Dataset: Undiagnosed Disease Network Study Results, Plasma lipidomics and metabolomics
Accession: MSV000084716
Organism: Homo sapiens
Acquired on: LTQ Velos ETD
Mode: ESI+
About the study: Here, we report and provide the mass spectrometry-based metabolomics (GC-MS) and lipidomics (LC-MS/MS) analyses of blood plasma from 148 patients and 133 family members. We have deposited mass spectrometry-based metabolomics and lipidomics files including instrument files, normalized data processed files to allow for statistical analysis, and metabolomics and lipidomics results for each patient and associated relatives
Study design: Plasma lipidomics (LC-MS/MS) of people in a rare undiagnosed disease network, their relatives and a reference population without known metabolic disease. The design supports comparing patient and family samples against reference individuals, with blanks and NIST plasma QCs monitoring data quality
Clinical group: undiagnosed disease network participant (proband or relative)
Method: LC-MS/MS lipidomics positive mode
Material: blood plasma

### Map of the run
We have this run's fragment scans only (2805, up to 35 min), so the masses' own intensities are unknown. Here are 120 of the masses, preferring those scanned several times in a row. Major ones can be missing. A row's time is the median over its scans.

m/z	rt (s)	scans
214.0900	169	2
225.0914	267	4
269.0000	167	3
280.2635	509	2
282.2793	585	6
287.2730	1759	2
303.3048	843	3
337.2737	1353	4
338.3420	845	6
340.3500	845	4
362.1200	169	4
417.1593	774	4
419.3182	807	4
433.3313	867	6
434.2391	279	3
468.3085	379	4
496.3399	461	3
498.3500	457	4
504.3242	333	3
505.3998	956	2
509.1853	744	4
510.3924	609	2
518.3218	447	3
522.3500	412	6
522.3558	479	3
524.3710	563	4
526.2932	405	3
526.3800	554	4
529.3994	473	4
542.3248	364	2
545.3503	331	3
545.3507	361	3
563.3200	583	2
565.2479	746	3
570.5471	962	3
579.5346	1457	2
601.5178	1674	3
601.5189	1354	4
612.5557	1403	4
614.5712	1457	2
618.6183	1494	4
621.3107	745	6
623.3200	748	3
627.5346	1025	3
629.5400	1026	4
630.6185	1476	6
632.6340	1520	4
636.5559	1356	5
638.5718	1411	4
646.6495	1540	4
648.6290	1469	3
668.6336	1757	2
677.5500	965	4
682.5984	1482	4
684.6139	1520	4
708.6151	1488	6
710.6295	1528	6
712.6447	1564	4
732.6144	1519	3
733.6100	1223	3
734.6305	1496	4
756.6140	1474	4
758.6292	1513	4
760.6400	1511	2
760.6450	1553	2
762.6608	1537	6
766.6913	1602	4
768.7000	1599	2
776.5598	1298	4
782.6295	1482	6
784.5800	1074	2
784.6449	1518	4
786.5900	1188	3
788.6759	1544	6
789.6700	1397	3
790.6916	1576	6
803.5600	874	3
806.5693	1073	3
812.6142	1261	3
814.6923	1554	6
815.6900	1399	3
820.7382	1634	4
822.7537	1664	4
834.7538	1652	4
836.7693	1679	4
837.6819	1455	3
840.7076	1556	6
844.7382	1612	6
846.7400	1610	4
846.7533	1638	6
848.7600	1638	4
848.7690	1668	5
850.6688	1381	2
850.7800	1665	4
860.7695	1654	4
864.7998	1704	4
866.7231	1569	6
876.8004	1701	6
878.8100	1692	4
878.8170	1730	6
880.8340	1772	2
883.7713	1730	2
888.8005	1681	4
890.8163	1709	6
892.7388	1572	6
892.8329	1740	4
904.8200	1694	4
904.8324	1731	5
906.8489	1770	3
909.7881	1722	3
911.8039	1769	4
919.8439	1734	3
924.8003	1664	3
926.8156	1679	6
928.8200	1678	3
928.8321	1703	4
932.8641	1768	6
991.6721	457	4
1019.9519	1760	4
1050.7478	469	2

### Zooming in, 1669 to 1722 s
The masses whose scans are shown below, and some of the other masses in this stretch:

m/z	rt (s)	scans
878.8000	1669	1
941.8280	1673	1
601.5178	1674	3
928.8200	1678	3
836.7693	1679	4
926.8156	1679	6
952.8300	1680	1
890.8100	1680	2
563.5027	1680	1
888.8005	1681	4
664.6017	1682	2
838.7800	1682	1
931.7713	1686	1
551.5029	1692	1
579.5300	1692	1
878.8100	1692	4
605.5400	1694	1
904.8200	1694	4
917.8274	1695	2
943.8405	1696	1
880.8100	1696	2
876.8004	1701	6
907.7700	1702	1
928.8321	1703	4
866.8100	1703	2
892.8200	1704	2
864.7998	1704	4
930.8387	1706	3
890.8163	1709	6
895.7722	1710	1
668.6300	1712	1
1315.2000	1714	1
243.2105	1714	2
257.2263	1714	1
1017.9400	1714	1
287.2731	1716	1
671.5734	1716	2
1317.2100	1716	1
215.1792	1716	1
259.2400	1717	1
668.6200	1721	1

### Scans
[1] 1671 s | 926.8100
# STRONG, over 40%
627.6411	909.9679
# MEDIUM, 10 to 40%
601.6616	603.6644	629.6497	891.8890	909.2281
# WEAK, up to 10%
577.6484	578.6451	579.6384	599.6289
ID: Tentative composition C59H106NO6+. What was isolated is the M+2 isotope of that ion.

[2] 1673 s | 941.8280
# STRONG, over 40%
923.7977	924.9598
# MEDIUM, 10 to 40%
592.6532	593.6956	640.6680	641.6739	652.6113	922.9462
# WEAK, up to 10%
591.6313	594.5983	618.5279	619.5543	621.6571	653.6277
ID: Tentative composition C59H109N2O6+. Another ion of the same compound would help confirm this. Confidence 0.75.
Assigned peaks:
  594.5983: C42H76N+
  621.6571: C42H85O2+
  641.6739: C44H85N2+
  923.7977: C59H105NO6+•

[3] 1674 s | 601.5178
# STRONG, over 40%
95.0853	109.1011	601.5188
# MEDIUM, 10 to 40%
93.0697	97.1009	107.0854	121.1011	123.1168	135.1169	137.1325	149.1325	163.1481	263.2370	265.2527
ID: C39H69O4+; most likely C39H70O5 as [M+H-H2O]+. No structure assigned. Confidence 0.85.
Assigned peaks:
  93.0697: C7H9+
  95.0853: C7H11+
  97.1009: C7H13+
  107.0854: C8H11+
  109.1011: C8H13+
  121.1011: C9H13+
  123.1168: C9H15+
  135.1169: C10H15+
  137.1325: C10H17+
  149.1325: C11H17+
  163.1481: C12H19+
  263.2370: C18H31O+
  265.2527: C18H33O+
  601.5188: C39H69O4+ (precursor)

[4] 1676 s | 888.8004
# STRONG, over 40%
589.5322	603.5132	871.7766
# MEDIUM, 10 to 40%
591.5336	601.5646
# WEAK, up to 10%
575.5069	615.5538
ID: The ion is C56H106NO6+.

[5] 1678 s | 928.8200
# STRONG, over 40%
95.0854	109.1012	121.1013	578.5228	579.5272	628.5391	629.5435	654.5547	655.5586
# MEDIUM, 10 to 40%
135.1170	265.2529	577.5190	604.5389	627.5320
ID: The ion is C59H108NO6+. What was isolated is the M+2 isotope of that ion.

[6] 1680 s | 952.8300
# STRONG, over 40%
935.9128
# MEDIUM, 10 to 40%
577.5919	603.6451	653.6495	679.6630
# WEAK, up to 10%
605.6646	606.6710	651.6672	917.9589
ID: Tentative composition C61H110NO6+. A better scan would help confirm this. Some main peaks are unassigned, so the spectrum may be mixed.

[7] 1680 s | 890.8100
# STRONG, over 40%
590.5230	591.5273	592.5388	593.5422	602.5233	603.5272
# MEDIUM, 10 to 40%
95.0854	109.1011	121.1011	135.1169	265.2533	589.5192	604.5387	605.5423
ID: Tentative composition C56H106NO6+. What was isolated is the M+2 isotope of that ion.

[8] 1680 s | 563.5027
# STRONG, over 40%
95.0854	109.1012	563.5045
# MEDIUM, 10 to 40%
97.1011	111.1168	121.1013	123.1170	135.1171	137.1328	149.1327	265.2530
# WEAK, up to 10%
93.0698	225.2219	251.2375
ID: The ion is C36H67O4+. Confidence 0.99.
Assigned peaks:
  93.0698: C7H9+
  95.0854: C7H11+
  97.1011: C7H13+
  109.1012: C8H13+
  111.1168: C8H15+
  121.1013: C9H13+
  123.1170: C9H15+
  135.1171: C10H15+
  137.1328: C10H17+
  149.1327: C11H17+
  225.2219: C15H29O+
  251.2375: C17H31O+
  265.2530: C18H33O+
  563.5045: C36H67O4+ (precursor)

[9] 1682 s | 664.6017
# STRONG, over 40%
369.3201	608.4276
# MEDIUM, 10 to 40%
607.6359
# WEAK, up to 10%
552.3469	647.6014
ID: Tentative composition C45H78NO2+. A better scan would help confirm this. Some main peaks are unassigned, so the spectrum may be mixed.

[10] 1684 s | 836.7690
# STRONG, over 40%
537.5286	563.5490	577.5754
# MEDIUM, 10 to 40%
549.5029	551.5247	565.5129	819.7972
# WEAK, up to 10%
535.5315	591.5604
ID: Tentative composition C52H102NO6+.

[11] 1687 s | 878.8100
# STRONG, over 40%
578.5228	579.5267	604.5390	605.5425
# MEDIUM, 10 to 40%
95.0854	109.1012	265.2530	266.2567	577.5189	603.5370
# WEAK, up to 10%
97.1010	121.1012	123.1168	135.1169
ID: Tentative composition C55H106NO6+. What was isolated is the M+2 isotope of that ion.

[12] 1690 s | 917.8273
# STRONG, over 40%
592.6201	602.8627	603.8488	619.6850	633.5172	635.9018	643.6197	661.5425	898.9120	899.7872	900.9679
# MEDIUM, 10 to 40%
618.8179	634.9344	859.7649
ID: Tentative composition C57H109N2O6+. Another ion of the same compound would help confirm this.

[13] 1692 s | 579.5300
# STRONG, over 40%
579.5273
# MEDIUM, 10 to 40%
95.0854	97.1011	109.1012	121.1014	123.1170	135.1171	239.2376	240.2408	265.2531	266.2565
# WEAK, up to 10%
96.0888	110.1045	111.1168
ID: Low-mass fragments fit 135.1171 C10H15+, 123.1170 C9H15+, 121.1014 C9H13+, 111.1168 C8H15+, 109.1012 C8H13+, 97.1011 C7H13+, 95.0854 C7H11+.

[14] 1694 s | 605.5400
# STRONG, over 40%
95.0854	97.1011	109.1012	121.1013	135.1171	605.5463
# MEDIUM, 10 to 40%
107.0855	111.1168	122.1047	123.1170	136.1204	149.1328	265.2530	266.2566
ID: Low-mass fragments fit 149.1328 C11H17+, 135.1171 C10H15+, 123.1170 C9H15+, 121.1013 C9H13+, 111.1168 C8H15+, 109.1012 C8H13+, 107.0855 C8H11+, 97.1011 C7H13+, 95.0854 C7H11+. Ranked ion formulas (unconfirmed): C41H69N2O+ 0.20.

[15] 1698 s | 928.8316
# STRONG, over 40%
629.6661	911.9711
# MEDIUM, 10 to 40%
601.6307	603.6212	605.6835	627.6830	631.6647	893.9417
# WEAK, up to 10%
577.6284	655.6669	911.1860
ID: Tentative composition C59H110NO6+. A better scan would help confirm this.

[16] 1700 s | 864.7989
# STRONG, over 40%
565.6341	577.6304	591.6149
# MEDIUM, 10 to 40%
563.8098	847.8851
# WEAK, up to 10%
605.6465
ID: The ion is C54H106NO6+. A better scan would help confirm this.

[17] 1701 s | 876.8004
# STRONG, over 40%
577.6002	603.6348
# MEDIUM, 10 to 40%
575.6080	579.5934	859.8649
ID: Tentative composition C55H106NO6+. A better scan would help confirm this.

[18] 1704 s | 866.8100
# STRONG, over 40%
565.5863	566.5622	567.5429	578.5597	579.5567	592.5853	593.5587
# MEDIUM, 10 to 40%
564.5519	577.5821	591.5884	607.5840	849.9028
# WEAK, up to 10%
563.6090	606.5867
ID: Tentative composition C54H106NO6+. What was isolated is the M+2 isotope of that ion.

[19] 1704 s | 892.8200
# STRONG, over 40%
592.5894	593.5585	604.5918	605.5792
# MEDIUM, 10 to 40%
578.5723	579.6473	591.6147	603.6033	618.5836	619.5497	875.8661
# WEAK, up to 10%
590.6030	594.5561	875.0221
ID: Tentative composition C56H108NO6+. What was isolated is the M+2 isotope of that ion.

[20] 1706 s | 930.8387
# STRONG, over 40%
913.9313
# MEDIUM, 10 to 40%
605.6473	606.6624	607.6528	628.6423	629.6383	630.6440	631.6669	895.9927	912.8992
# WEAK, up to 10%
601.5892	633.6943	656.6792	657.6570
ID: The ion is C59H110NO6+. What was isolated is the M+2 isotope of that ion.

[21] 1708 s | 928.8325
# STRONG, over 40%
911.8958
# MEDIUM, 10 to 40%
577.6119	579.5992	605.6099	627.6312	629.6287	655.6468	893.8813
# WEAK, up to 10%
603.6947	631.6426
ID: Tentative composition C59H110NO6+. A better scan would help confirm this.

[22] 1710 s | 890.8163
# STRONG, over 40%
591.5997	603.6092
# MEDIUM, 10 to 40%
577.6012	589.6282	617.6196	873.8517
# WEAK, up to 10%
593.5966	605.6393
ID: Tentative composition C56H108NO6+.

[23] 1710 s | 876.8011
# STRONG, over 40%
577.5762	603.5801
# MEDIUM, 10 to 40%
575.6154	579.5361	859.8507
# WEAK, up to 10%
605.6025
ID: The ion is C55H106NO6+. A better scan would help confirm this.

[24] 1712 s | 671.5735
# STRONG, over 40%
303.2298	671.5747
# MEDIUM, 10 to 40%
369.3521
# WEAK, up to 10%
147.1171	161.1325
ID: Tentatively the lipid CE 18:2 (C45H76O2, [M+Na]+). Confidence 0.58.
Assigned peaks:
  147.1171: C11H15+
  161.1325: C12H17+
  303.2298: C18H32NaO2+
  369.3521: C27H45+
  671.5747: C45H76NaO2+ (precursor)

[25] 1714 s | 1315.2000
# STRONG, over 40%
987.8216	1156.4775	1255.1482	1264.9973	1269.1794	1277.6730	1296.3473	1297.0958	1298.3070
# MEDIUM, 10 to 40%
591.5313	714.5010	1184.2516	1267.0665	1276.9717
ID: The ion is C90H156NO4+. Another ion of the same compound would help confirm this.

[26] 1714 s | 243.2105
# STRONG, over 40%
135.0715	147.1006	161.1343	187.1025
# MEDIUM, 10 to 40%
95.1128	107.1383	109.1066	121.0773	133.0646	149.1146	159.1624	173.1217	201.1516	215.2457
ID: The ion is C18H27+. A better scan would help confirm this. Some main peaks are unassigned, so the spectrum may be mixed.

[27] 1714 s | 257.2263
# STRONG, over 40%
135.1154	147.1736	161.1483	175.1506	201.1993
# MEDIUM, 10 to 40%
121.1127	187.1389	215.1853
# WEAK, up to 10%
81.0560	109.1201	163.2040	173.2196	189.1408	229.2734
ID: The ion is C19H29+. A better scan would help confirm this. Some main peaks are unassigned, so the spectrum may be mixed.

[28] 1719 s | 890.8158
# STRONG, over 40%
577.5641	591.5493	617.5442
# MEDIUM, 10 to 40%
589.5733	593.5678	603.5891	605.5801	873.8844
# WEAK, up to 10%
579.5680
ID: Tentative composition C56H108NO6+. Some main peaks are unassigned, so the spectrum may be mixed.

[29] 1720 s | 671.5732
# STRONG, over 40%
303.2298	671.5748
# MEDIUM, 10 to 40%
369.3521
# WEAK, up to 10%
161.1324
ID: Tentatively the lipid CE 18:2 (C45H76O2, [M+Na]+). Confidence 0.58.
Assigned peaks:
  161.1324: C12H17+
  303.2298: C18H32NaO2+
  369.3521: C27H45+
  671.5748: C45H76NaO2+ (precursor)

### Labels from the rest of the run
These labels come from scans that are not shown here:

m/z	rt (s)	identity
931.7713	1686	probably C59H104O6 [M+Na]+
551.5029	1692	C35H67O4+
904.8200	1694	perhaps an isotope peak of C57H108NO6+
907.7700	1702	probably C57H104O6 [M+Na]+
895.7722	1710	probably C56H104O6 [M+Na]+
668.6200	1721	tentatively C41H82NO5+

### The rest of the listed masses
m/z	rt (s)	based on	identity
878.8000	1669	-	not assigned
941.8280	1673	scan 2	tentatively C59H109N2O6+
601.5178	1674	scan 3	probably C39H70O5 [M+H-H2O]+
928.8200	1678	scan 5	perhaps an isotope peak of C59H108NO6+
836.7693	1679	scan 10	tentatively C52H102NO6+
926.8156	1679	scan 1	perhaps an isotope peak of C59H106NO6+
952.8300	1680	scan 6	tentatively C61H110NO6+ (the spectrum may be mixed)
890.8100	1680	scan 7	perhaps an isotope peak of C56H106NO6+
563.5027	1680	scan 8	C36H67O4+
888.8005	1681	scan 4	probably C56H106NO6+
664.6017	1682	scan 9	tentatively C45H78NO2+ (the spectrum may be mixed)
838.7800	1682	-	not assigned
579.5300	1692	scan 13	not assigned
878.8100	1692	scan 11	perhaps an isotope peak of C55H106NO6+
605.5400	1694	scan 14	not assigned
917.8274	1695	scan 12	tentatively C57H109N2O6+
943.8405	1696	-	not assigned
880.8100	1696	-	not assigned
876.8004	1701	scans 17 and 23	tentatively C55H106NO6+
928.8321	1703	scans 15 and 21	tentatively C59H110NO6+
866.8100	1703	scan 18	perhaps an isotope peak of C54H106NO6+
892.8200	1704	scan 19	perhaps an isotope peak of C56H108NO6+
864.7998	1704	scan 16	probably C54H106NO6+
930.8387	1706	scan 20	perhaps an isotope peak of C59H110NO6+
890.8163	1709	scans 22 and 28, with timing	probably [M+NH4]+ of the molecule that gives 895.7722 (C56H104O6)
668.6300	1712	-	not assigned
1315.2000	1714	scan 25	probably C90H156NO4+
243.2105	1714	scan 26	probably C18H27+ (the spectrum may be mixed)
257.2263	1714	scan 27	probably C19H29+ (the spectrum may be mixed)
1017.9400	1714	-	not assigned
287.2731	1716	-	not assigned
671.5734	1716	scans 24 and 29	tentatively CE 18:2, C45H76O2 [M+Na]+
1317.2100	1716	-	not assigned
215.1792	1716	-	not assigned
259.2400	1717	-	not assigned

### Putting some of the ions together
- At 1710 s, 2 masses probably come from one molecule, C56H104O6: 895.7722 [M+Na]+ and 890.8163 [M+NH4]+.